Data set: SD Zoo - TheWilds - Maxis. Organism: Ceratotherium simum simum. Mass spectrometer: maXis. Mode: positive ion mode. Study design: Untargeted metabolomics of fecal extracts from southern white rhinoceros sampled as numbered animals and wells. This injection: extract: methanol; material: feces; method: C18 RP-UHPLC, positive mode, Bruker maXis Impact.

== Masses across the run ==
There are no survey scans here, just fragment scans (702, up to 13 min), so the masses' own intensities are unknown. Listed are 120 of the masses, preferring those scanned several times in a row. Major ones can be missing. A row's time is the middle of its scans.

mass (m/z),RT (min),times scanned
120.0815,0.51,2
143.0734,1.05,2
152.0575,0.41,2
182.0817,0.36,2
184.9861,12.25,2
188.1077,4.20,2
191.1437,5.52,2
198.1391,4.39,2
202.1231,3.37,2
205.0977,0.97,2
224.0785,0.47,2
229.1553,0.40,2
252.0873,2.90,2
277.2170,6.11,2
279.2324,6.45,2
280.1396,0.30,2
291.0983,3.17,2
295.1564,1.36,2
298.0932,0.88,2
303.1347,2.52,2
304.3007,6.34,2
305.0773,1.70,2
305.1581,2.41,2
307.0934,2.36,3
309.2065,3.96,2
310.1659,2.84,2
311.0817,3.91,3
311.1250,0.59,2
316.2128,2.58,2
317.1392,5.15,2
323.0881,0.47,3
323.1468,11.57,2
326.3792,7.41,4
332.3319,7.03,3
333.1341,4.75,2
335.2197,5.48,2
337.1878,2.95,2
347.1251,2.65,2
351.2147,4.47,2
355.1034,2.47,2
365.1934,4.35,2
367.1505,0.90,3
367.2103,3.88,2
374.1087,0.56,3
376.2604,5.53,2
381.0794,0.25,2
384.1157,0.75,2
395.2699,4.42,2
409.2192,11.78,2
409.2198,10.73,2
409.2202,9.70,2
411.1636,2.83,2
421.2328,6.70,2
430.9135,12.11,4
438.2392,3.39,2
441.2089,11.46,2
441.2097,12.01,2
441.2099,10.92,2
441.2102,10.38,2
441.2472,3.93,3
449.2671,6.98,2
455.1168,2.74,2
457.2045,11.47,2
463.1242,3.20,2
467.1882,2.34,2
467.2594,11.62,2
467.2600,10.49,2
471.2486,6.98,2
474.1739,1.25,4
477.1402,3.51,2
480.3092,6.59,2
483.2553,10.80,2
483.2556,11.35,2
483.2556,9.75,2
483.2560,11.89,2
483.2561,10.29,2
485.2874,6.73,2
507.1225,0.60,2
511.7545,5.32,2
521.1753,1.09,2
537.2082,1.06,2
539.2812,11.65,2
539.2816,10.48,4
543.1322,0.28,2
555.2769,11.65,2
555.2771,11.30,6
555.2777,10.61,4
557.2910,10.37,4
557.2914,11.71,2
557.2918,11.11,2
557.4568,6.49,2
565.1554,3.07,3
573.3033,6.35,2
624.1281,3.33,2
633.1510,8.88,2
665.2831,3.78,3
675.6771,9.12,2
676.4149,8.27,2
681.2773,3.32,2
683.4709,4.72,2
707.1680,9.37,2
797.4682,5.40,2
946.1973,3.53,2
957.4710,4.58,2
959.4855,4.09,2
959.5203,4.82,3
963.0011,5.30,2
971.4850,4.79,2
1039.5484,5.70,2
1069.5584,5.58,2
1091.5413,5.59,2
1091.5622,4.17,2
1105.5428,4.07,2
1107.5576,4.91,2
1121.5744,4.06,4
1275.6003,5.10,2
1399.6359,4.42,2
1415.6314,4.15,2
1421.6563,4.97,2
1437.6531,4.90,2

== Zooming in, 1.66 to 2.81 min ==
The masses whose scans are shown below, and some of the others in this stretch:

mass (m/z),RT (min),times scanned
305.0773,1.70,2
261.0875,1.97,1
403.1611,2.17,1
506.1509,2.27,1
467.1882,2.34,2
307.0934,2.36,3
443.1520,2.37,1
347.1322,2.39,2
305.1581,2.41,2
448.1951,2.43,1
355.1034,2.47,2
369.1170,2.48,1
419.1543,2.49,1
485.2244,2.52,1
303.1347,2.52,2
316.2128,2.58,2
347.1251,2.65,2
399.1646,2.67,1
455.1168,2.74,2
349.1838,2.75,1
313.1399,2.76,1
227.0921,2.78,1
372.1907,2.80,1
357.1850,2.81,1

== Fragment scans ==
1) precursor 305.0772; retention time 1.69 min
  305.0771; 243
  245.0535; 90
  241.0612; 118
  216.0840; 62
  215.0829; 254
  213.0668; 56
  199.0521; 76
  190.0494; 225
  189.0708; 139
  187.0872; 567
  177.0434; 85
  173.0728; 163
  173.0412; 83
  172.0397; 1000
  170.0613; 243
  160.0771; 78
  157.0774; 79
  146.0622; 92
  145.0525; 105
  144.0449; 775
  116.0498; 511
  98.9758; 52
Tentatively 2-(2-oxo-1,2-dihydroquinoline-4-carboxamido)succinic acid, O=C(O)CC(NC(=O)c1cc(O)nc2ccccc12)C(=O)O or a related isomer (C14H12N2O6, [M+H]+).
Peak assignments: 116.0498 C8H6N+ (loss of C6H7NO6); 144.0449 C9H6NO+ (loss of C5H7NO5); 145.0525 C9H7NO+•; 157.0774 C10H9N2+ (loss of C4H4O6); 160.0771 C10H10NO+ (loss of C4H3NO5); 170.0613 C11H8NO+ (loss of C3H5NO5); 172.0397 C10H6NO2+ (loss of C4H7NO4); 173.0728 C10H9N2O+ (loss of C4H4O5); 187.0872 C11H11N2O+ (loss of C3H2O5); 199.0521 C11H7N2O2+ (loss of C3H6O4); 213.0668 C12H9N2O2+ (loss of C2H4O4); 215.0829 C12H11N2O2+ (loss of C2H2O4); 241.0612 C13H9N2O3+ (loss of CH2O2 + H2O); 305.0771 C14H13N2O6+ precursor
Structure candidates for C14H12N2O6 [M+H]+, most likely first: 2-(2-oxo-1,2-dihydroquinoline-4-carboxamido)succinic acid, O=C(O)CC(NC(=O)c1cc(O)nc2ccccc12)C(=O)O: 0.30; other: 0.70

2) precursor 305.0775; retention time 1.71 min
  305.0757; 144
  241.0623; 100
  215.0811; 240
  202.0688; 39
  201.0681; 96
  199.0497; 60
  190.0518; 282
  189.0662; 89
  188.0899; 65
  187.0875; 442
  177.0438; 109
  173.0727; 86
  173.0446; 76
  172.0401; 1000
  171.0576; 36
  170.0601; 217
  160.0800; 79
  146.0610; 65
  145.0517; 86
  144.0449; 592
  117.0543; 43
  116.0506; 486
Tentatively 2-(2-oxo-1,2-dihydroquinoline-4-carboxamido)succinic acid, O=C(O)CC(NC(=O)c1cc(O)nc2ccccc12)C(=O)O or a related isomer (C14H12N2O6, [M+H]+).
Peak assignments: 116.0506 C8H6N+ (loss of C6H7NO6); 144.0449 C9H6NO+ (loss of C5H7NO5); 146.0610 C9H8NO+ (loss of C5H5NO5); 170.0601 C11H8NO+ (loss of C3H5NO5); 172.0401 C10H6NO2+ (loss of C4H7NO4); 173.0727 C10H9N2O+ (loss of C4H4O5); 177.0438 C9H7NO3+•; 187.0875 C11H11N2O+ (loss of C3H2O5); 189.0662 C10H9N2O2+ (loss of C4H4O4); 190.0518 C10H8NO3+ (loss of C4H5NO3); 201.0681 C11H9N2O2+ (loss of C3H4O4); 241.0623 C13H9N2O3+ (loss of CH2O2 + H2O); 305.0757 C14H13N2O6+ precursor
Structure candidates for C14H12N2O6 [M+H]+, most likely first: 2-(2-oxo-1,2-dihydroquinoline-4-carboxamido)succinic acid, O=C(O)CC(NC(=O)c1cc(O)nc2ccccc12)C(=O)O: 0.30; other: 0.70

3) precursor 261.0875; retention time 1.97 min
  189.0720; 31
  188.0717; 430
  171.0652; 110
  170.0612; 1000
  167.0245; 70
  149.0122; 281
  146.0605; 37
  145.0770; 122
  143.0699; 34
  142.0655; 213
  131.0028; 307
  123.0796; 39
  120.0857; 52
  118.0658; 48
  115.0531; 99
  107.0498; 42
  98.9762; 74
Tentatively O=C(O)C1Cc2c([nH]c3ccccc23)C(C(=O)O)N1 (C13H12N2O4, [M+H]+).
Peak assignments: 107.0498 C7H7O+ (loss of C6H6N2O3); 118.0658 C8H8N+ (loss of C5H5NO4); 142.0655 C10H8N+ (loss of C3H5NO4); 145.0770 C9H9N2+ (loss of C4H4O4); 170.0612 C11H8NO+ (loss of C2H5NO3); 188.0717 C11H10NO2+ (loss of C2H3NO2)
Structure candidates for C13H12N2O4 [M+H]+, most likely first: O=C(O)C1Cc2c([nH]c3ccccc23)C(C(=O)O)N1: 0.56; other: 0.44

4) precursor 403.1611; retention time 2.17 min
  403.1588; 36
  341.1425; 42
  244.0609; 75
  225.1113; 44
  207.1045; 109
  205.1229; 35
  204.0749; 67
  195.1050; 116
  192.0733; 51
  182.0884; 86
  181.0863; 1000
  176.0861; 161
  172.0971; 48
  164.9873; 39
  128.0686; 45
Candidate ion formulas, none certain: C20H24FN4O2S+, score 0.83. The first would be C20H23FN4O2S as [M+H]+. Under C20H24FN4O2S+: fragments: 341.1425 C18H18FN4O2+, 244.0609 C14H11FNS+, 225.1113 C13H18FS+, 207.1045 C10H12FN4+, 195.1050 C9H12FN4+, 176.0861 C6H14N3OS+.

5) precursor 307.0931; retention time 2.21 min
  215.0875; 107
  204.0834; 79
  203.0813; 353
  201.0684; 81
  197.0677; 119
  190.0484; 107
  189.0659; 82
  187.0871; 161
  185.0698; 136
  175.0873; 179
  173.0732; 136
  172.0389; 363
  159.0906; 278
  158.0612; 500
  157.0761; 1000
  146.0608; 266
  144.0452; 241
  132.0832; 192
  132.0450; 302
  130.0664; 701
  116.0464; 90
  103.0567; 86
By mass alone: 157.0761 C10H9N2+, 130.0664 C9H8N+.

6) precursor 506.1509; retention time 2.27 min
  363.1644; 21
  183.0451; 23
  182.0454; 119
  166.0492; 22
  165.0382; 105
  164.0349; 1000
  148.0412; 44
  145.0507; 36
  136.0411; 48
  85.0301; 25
Likely DIBOA + O-Hex-Hex, O=C1C(OC2OC(CO)C(OC3OC(CO)C(O)C(O)C3O)C(O)C2O)Oc2ccccc2N1O or a close isomer (C20H27NO14, [M+H]+). Likely class: Benzoxazines.
Peak assignments: 164.0349 C8H6NO3+; 182.0454 C8H8NO4+
Structure candidates for C20H27NO14 [M+H]+, most likely first: DIBOA + O-Hex-Hex, O=C1C(OC2OC(CO)C(OC3OC(CO)C(O)C(O)C3O)C(O)C2O)Oc2ccccc2N1O: 0.18; O=C1C(OC2OC(COC3OC(CO)C(O)C(O)C3O)C(O)C(O)C2O)Oc2ccccc2N1O (in silico): 0.04; other: 0.78

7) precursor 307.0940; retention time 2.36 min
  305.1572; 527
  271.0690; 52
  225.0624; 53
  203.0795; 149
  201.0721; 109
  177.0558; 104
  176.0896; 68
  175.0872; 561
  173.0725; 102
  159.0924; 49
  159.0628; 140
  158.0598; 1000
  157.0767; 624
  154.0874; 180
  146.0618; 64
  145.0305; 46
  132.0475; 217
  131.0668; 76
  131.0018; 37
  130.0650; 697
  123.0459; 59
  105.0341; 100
By mass alone: 157.0767 C10H9N2+, 154.0874 C8H12NO2+, 130.0650 C9H8N+.

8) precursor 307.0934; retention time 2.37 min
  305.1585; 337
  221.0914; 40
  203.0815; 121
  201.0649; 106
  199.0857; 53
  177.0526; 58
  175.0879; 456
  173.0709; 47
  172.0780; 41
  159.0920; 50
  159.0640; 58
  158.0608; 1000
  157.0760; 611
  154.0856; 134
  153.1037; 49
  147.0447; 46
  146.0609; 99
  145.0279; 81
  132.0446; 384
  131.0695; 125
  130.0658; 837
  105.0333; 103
Candidate ion formulas, none certain: C14H15N2O6+, score 0.68. The first would be C14H14N2O6 as [M+H]+. Under C14H15N2O6+: assigned product ions: 203.0815 C11H11N2O2+, 177.0526 C5H9N2O5+, 175.0879 C10H11N2O+, 173.0709 C10H9N2O+, 159.0920 C10H11N2+, 158.0608 C10H8NO+, 157.0760 C10H9N2+, 147.0447 C9H7O2+, 146.0609 C9H8NO+, 132.0446 C8H6NO+, 130.0658 C9H8N+, 105.0333 C7H5O+.

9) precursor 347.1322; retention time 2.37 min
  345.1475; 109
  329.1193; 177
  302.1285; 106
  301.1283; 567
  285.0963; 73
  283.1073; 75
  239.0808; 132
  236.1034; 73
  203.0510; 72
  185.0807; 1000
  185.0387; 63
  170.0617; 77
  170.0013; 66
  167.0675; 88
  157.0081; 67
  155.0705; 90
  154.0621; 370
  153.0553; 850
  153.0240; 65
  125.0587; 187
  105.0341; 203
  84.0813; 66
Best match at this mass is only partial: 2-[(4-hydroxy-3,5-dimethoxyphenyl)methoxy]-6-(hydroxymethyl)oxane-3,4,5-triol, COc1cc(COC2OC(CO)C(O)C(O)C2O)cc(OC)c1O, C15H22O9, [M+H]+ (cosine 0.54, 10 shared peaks). Precursor loses CH2O2 to 301.1283, C6H10O5 to 185.0807. By mass alone: 84.0813 C5H10N+.

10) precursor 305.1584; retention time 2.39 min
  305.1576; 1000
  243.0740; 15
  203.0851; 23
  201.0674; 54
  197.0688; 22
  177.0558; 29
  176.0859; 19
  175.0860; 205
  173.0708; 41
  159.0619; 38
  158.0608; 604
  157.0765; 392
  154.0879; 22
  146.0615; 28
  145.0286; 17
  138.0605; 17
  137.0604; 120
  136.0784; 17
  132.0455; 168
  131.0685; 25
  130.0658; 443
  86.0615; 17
No annotation.

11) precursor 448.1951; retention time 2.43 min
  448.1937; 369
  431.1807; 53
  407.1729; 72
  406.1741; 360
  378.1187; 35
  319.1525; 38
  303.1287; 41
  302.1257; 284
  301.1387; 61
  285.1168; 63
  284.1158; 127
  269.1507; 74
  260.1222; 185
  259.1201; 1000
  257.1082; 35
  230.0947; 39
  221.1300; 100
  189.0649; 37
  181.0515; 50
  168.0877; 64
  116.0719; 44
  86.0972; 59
Tentatively NC1=NC2NCC(CNc3ccc(C(=O)NC(CCC(=O)O)C(=O)O)cc3)NC2C(=O)N1 (C19H25N7O6, [M+H]+).
Peak assignments: 86.0972 C5H12N+; 116.0719 C5H10NO2+; 168.0877 C5H14NO5+; 221.1300 C12H17N2O2+; 269.1507 C13H21N2O4+ (loss of C6H5N5O2); 302.1257 C14H16N5O3+ (loss of C5H10N2O3); 406.1741 C18H24N5O6+ (loss of CH2N2); 448.1937 C19H26N7O6+ precursor
Structure candidates for C19H25N7O6 [M+H]+, most likely first: NC1=NC2NCC(CNc3ccc(C(=O)NC(CCC(=O)O)C(=O)O)cc3)NC2C(=O)N1: 0.57; other: 0.43

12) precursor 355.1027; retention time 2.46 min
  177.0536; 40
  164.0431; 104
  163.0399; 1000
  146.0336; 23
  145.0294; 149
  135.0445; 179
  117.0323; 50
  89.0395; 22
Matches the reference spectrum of Chlorogenic Acid. Formula C16H18O9, ion [M+H]+, structure O=C(C=Cc1ccc(O)c(O)c1)OC1CC(O)(C(=O)O)CC(O)C1O. The isomer Cryptochlorogenic acid (O=C(C=Cc1ccc(O)c(O)c1)OC1C(O)CC(O)(C(=O)O)CC1O) fits about as well.
Peak assignments: 89.0395 C7H5+; 135.0445 C8H7O2+; 145.0294 C9H5O2+; 163.0399 C9H7O3+ (loss of C7H12O6)

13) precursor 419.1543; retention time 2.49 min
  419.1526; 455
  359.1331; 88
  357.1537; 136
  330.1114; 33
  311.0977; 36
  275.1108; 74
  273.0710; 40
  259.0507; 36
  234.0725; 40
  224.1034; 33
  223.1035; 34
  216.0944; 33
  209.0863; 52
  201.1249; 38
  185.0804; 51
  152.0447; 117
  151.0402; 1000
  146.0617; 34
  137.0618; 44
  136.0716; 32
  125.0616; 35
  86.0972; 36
Likely formula C16H28O11 ([M+Na]+, ion C16H28NaO11+).
Peak assignments: 151.0402 C8H7O3+; 185.0804 C7H14NaO4+; 275.1108 C10H20NaO7+ (loss of C6H8O4); 357.1537 C15H26NaO8+ (loss of CH2O3); 359.1331 C14H24NaO9+ (loss of C2H4O2); 419.1526 C16H28NaO11+ precursor

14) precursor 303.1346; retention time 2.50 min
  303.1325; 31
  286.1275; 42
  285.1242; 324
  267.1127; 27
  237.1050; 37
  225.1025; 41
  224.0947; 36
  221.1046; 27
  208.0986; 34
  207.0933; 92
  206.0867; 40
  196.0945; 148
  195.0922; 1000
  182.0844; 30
Tentatively Aspergillspin B, OCC(O)C(O)CC(O)c1nccc2c1[nH]c1ccccc12 (C16H18N2O4, [M+H]+).
Peak assignments: 195.0922 C13H11N2+ (loss of C3H8O4); 207.0933 C14H11N2+; 225.1025 C14H13N2O+ (loss of C2H6O3); 285.1242 C16H17N2O3+ (loss of H2O); 303.1325 C16H19N2O4+ precursor
Structure candidates for C16H18N2O4 [M+H]+, most likely first: Aspergillspin B, OCC(O)C(O)CC(O)c1nccc2c1[nH]c1ccccc12: 0.63; other: 0.37

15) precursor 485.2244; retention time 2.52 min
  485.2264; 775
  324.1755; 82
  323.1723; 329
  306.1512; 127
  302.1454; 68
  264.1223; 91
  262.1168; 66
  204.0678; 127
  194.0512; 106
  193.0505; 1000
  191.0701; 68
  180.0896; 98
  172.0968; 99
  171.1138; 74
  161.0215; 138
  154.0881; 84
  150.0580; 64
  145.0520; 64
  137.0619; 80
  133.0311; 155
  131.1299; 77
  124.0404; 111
Precursor loses C6H10O5 to 323.1723. By mass alone: 131.1299 C5H15N4+, 124.0404 C6H6NO2+.

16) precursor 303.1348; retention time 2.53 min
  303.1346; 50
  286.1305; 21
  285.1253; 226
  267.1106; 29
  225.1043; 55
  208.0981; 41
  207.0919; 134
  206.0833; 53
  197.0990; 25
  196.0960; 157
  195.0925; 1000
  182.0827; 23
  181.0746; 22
Tentatively Aspergillspin B, OCC(O)C(O)CC(O)c1nccc2c1[nH]c1ccccc12 (C16H18N2O4, [M+H]+).
Peak assignments: 195.0925 C13H11N2+ (loss of C3H8O4); 206.0833 C11H12NO3+ (loss of C5H7NO); 207.0919 C14H11N2+; 225.1043 C14H13N2O+ (loss of C2H6O3); 285.1253 C16H17N2O3+ (loss of H2O); 303.1346 C16H19N2O4+ precursor
Structure candidates for C16H18N2O4 [M+H]+, most likely first: Aspergillspin B, OCC(O)C(O)CC(O)c1nccc2c1[nH]c1ccccc12: 0.63; other: 0.37

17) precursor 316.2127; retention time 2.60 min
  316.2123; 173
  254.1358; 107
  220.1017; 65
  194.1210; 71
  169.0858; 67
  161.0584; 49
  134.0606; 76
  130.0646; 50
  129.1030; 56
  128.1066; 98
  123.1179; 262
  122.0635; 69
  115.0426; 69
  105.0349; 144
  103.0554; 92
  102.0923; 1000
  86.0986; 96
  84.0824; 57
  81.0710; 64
Likely formula C16H29NO5 ([M+H]+, ion C16H30NO5+).
Peak assignments: 81.0710 C6H9+; 102.0923 C5H12NO+; 103.0554 C8H7+; 105.0349 C7H5O+; 123.1179 C9H15+ (loss of C7H15NO5); 134.0606 C8H8NO+; 169.0858 C9H13O3+ (loss of C7H17NO2); 316.2123 C16H30NO5+ precursor
Structure candidates for C16H29NO5 [M+H]+, most likely first: COC(=O)CCC(=O)OCCN1C(C)(C)CC(O)CC1(C)C: 0.20; COC(=O)CCC(=O)OC1CC(C)(C)N(CCO)C(C)(C)C1 (in silico): 0.06; other: 0.74

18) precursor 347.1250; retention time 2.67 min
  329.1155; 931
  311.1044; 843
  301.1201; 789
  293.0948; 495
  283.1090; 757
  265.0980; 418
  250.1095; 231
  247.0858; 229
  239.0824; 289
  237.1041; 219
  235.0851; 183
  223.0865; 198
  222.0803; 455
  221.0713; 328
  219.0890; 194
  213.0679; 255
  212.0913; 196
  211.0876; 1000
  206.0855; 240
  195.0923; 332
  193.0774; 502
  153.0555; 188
Likely formula C17H18N2O6 ([M+H]+, ion C17H19N2O6+).
Peak assignments: 153.0555 C8H9O3+ (loss of C9H10N2O3); 193.0774 C13H9N2+ (loss of C4H10O6); 195.0923 C13H11N2+ (loss of C4H8O6); 206.0855 C14H10N2+•; 211.0876 C13H11N2O+ (loss of C4H8O5); 213.0679 C12H9N2O2+ (loss of C5H10O4); 219.0890 C12H13NO3+•; 221.0713 C14H9N2O+; 222.0803 C14H10N2O+•; 235.0851 C12H13NO4+•; 237.1041 C15H13N2O+ (loss of C2H6O5); 239.0824 C14H11N2O2+ (loss of C3H8O4); 247.0858 C13H13NO4+•; 250.1095 C13H16NO4+ (loss of C4H3NO2); 265.0980 C16H13N2O2+; 283.1090 C16H15N2O3+ (loss of CH2O2 + H2O); 293.0948 C17H13N2O3+ (loss of 3 H2O); 301.1201 C16H17N2O4+ (loss of CH2O2); 311.1044 C17H15N2O4+ (loss of 2 H2O); 329.1155 C17H17N2O5+ (loss of H2O)
Structure candidates for C17H18N2O6 [M+H]+, most likely first: O=C(O)c1cc2c([nH]c3ccccc32)c(C(O)CC(O)C(O)CO)n1 (in silico): 0.14; other: 0.86

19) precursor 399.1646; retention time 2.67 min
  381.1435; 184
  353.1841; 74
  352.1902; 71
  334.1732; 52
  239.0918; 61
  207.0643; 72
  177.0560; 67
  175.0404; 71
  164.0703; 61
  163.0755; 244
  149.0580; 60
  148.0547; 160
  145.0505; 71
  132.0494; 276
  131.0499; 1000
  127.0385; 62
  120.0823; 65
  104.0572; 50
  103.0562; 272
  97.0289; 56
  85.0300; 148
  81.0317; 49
Ion formula probably C19H27O9+. This scan alone may not settle the call.
Peak assignments: 97.0289 C5H5O2+; 131.0499 C9H7O+; 145.0505 C6H9O4+; 163.0755 C10H11O2+; 175.0404 C10H7O3+; 177.0560 C10H9O3+; 239.0918 C12H15O5+ (loss of C7H12O4)

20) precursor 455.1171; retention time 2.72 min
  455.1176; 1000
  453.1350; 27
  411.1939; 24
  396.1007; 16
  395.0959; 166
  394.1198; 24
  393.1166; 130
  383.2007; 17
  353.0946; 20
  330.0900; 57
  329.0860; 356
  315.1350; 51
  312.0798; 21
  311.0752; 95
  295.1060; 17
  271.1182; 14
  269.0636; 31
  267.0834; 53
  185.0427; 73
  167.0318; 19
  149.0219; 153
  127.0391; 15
Tentative: Licoagroside B (C18H24O12, [M+Na]+), Cc1occc(=O)c1OC1OC(COC(=O)CC(C)(O)CC(=O)O)C(O)C(O)C1O, or a close isomer.
Peak assignments: 127.0391 C6H7O3+; 149.0219 C6H6NaO3+; 185.0427 C6H10NaO5+; 269.0636 C10H14NaO7+ (loss of C8H10O5); 311.0752 C12H16NaO8+ (loss of C6H8O4); 329.0860 C12H18NaO9+ (loss of C6H6O3); 393.1166 C17H22NaO9+ (loss of CH2O3); 395.0959 C16H20NaO10+ (loss of C2H4O2); 455.1176 C18H24NaO12+ precursor

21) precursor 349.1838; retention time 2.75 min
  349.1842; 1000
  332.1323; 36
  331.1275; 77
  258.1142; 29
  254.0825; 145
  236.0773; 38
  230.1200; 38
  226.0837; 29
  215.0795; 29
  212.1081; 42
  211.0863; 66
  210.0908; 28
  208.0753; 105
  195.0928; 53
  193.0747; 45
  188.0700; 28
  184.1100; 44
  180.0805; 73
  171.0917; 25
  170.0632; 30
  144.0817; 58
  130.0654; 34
By mass alone: 144.0817 C10H10N+, 130.0654 C9H8N+.

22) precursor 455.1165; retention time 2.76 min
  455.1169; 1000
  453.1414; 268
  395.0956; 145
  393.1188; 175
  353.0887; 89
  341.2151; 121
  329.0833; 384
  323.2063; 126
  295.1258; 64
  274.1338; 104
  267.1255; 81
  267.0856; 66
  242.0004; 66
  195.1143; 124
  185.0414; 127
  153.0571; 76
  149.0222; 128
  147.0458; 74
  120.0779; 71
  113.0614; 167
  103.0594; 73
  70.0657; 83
Precursor loses C2H4O2 to 395.0956. By mass alone: 70.0657 C4H8N+.

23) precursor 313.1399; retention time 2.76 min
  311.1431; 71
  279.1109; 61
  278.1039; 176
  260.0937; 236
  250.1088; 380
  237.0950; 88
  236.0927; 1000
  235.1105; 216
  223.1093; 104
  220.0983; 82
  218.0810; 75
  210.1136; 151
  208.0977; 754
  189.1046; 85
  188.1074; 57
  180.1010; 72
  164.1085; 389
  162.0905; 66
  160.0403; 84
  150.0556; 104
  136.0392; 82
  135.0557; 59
Likely formula C14H20N2O6 ([M+H]+, ion C14H21N2O6+).
Peak assignments: 135.0557 C7H7N2O+ (loss of C7H14O5); 136.0392 C7H6NO2+ (loss of C7H15NO4); 150.0556 C8H8NO2+ (loss of C6H13NO4); 160.0403 C9H6NO2+; 164.1085 C10H14NO+ (loss of C4H7NO5); 188.1074 C12H14NO+ (loss of C2H7NO5); 208.0977 C11H14NO3+ (loss of C3H7NO3); 210.1136 C11H16NO3+ (loss of C3H5NO3); 218.0810 C12H12NO3+; 220.0983 C12H14NO3+ (loss of C2H7NO3); 223.1093 C11H15N2O3+ (loss of C3H6O3); 236.0927 C12H14NO4+ (loss of C2H7NO2); 250.1088 C13H16NO4+ (loss of CH5NO2); 260.0937 C14H14NO4+ (loss of 2 H2O + NH3); 278.1039 C14H16NO5+ (loss of H2O + NH3)

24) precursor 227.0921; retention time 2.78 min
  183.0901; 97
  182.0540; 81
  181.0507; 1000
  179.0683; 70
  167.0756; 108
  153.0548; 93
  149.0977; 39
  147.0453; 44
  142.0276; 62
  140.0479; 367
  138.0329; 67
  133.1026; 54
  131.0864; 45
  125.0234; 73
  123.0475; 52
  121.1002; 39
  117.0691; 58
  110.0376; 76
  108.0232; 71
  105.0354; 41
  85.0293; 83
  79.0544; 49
Likely formula C11H14O5 ([M+H]+, ion C11H15O5+).
Peak assignments: 79.0544 C6H7+ (loss of C5H8O5); 85.0293 C4H5O2+ (loss of C7H10O3); 125.0234 C6H5O3+ (loss of C5H10O2); 131.0864 C10H11+ (loss of CH4O5); 140.0479 C7H8O3+•; 147.0453 C9H7O2+; 153.0548 C8H9O3+ (loss of C3H6O2); 181.0507 C9H9O4+ (loss of C2H6O)

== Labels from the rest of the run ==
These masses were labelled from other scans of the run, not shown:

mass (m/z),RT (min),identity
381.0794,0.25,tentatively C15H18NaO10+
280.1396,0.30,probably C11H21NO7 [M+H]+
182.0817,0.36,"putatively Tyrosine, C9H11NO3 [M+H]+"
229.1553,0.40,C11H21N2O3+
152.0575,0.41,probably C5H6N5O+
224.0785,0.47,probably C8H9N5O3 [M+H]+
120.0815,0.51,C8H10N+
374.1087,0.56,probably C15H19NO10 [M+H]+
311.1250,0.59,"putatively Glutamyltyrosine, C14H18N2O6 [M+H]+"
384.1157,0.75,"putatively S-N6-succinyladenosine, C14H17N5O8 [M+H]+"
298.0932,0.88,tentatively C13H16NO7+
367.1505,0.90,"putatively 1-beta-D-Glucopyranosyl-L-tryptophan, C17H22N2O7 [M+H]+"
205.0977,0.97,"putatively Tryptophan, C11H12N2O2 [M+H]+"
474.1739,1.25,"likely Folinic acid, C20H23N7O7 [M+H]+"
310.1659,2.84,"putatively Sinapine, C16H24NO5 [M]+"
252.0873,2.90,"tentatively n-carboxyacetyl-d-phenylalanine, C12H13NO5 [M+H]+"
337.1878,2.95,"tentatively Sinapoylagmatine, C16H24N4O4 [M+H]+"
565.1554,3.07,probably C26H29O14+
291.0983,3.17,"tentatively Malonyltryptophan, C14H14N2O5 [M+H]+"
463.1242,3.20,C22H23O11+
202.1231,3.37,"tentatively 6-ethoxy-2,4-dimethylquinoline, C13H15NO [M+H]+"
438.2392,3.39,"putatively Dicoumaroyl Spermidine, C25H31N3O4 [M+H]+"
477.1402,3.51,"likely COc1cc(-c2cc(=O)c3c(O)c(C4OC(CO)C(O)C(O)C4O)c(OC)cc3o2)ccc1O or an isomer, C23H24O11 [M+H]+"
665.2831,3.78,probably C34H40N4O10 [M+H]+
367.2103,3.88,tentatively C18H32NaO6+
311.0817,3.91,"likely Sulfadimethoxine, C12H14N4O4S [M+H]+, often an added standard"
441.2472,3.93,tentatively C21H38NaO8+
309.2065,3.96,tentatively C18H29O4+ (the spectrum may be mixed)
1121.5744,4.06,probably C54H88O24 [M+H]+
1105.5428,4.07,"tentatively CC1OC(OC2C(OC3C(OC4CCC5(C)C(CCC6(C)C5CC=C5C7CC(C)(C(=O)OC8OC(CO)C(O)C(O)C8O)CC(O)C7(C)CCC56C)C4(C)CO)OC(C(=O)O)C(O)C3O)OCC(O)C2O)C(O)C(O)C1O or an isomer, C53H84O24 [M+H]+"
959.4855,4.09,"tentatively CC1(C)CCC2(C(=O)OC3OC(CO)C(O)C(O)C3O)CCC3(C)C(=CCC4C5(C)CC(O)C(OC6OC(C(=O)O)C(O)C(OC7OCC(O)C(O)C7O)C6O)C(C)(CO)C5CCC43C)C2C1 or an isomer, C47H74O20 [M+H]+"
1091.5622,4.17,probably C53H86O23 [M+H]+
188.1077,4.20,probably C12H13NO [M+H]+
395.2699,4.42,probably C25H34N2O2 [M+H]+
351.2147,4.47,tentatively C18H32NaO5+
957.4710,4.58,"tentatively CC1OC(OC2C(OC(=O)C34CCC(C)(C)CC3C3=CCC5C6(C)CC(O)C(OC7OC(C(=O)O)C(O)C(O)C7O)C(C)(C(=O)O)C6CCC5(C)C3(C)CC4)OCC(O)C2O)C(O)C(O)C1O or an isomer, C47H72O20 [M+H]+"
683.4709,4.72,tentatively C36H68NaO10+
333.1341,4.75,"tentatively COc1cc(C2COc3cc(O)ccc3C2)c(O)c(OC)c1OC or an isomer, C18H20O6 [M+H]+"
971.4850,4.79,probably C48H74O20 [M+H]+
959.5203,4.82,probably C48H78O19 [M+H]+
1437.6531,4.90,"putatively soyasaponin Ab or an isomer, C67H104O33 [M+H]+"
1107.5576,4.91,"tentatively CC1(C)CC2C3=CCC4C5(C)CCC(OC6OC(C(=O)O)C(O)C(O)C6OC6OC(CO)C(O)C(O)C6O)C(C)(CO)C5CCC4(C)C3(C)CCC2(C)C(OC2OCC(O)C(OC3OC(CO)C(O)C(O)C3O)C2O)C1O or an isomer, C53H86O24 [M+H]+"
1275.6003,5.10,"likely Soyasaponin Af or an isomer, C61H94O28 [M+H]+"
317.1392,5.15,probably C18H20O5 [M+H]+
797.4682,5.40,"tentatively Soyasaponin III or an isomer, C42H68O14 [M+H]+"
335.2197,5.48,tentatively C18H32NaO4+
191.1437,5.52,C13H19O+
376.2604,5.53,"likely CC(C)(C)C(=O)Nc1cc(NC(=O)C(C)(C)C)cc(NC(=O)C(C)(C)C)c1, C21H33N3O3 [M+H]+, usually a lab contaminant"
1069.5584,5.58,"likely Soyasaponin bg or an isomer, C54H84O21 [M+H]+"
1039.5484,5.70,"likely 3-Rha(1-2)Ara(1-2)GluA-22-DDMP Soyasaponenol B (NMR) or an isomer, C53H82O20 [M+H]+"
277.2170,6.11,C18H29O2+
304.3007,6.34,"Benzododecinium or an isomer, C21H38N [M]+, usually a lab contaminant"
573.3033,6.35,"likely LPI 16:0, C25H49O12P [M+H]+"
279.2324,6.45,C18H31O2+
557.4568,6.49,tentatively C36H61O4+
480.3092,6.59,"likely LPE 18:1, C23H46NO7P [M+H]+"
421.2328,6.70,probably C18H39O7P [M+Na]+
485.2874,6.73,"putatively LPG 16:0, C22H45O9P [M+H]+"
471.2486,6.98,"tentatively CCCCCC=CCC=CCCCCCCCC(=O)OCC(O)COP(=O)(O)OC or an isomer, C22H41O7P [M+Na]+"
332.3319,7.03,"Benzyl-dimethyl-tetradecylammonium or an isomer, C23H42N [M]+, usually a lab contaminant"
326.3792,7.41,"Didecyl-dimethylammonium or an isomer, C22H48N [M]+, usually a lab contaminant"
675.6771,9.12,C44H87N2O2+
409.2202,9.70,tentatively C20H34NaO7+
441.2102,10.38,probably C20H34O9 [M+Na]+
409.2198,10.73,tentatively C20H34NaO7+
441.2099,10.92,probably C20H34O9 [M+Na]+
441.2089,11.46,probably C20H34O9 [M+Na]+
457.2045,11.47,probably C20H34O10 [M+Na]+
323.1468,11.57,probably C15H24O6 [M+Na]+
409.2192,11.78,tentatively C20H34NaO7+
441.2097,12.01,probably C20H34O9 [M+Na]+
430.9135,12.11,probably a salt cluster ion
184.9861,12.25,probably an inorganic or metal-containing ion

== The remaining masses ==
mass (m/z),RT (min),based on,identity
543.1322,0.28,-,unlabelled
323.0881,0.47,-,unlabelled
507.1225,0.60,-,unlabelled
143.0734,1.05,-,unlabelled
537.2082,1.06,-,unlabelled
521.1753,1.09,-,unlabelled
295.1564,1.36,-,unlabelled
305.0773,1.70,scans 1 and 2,"tentatively 2-(2-oxo-1,2-dihydroquinoline-4-carboxamido)succinic acid or an isomer, C14H12N2O6 [M+H]+"
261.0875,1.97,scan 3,"tentatively O=C(O)C1Cc2c([nH]c3ccccc23)C(C(=O)O)N1, C13H12N2O4 [M+H]+"
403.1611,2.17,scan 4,unlabelled
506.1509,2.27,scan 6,"likely DIBOA + O-Hex-Hex or an isomer, C20H27NO14 [M+H]+"
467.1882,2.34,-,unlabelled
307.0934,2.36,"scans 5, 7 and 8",unlabelled
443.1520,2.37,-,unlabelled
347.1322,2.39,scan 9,unlabelled
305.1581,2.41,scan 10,unlabelled
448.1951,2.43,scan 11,"tentatively NC1=NC2NCC(CNc3ccc(C(=O)NC(CCC(=O)O)C(=O)O)cc3)NC2C(=O)N1, C19H25N7O6 [M+H]+"
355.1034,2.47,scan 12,"putatively Chlorogenic Acid or an isomer, C16H18O9 [M+H]+"
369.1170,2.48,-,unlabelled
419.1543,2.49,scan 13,probably C16H28O11 [M+Na]+
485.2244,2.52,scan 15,unlabelled
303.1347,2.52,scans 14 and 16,"tentatively Aspergillspin B, C16H18N2O4 [M+H]+"
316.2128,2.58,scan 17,probably C16H29NO5 [M+H]+
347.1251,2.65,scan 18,probably C17H18N2O6 [M+H]+
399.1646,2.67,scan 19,tentatively C19H27O9+
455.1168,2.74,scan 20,"tentatively Licoagroside B or an isomer, C18H24O12 [M+Na]+"
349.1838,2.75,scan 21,unlabelled
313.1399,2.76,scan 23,probably C14H20N2O6 [M+H]+
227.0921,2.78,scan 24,probably C11H14O5 [M+H]+
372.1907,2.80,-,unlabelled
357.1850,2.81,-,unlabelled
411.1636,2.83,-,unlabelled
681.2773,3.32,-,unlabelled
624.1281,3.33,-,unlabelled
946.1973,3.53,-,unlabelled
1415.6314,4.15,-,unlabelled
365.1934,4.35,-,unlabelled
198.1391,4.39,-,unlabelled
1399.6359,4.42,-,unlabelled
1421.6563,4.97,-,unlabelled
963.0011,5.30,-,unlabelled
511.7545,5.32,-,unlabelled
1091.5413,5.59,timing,probably [M+Na]+ of the molecule that gives 1069.5584 (likely Soyasaponin bg or an isomer)
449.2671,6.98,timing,probably [M+H]+ of the molecule that gives 471.2486 (tentatively CCCCCC=CCC=CCCCCCCCC(=O)OCC(O)COP(=O)(O)OC or an isomer)
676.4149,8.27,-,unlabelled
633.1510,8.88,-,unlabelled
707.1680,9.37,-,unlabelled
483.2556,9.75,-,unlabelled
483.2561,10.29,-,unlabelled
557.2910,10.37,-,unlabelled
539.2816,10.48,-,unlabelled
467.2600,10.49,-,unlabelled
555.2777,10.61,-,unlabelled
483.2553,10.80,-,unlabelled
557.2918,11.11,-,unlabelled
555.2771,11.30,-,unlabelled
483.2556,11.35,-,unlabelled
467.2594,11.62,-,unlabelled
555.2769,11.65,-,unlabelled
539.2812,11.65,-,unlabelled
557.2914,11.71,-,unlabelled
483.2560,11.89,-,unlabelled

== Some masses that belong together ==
- At 5.58 min, 2 masses probably come from one molecule, likely Soyasaponin bg or an isomer (C54H84O21): 1069.5584 [M+H]+ and 1091.5413 [M+Na]+.
- At 6.98 min, 2 masses probably come from one molecule, tentatively CCCCCC=CCC=CCCCCCCCC(=O)OCC(O)COP(=O)(O)OC or an isomer (C22H41O7P): 471.2486 [M+Na]+ and 449.2671 [M+H]+.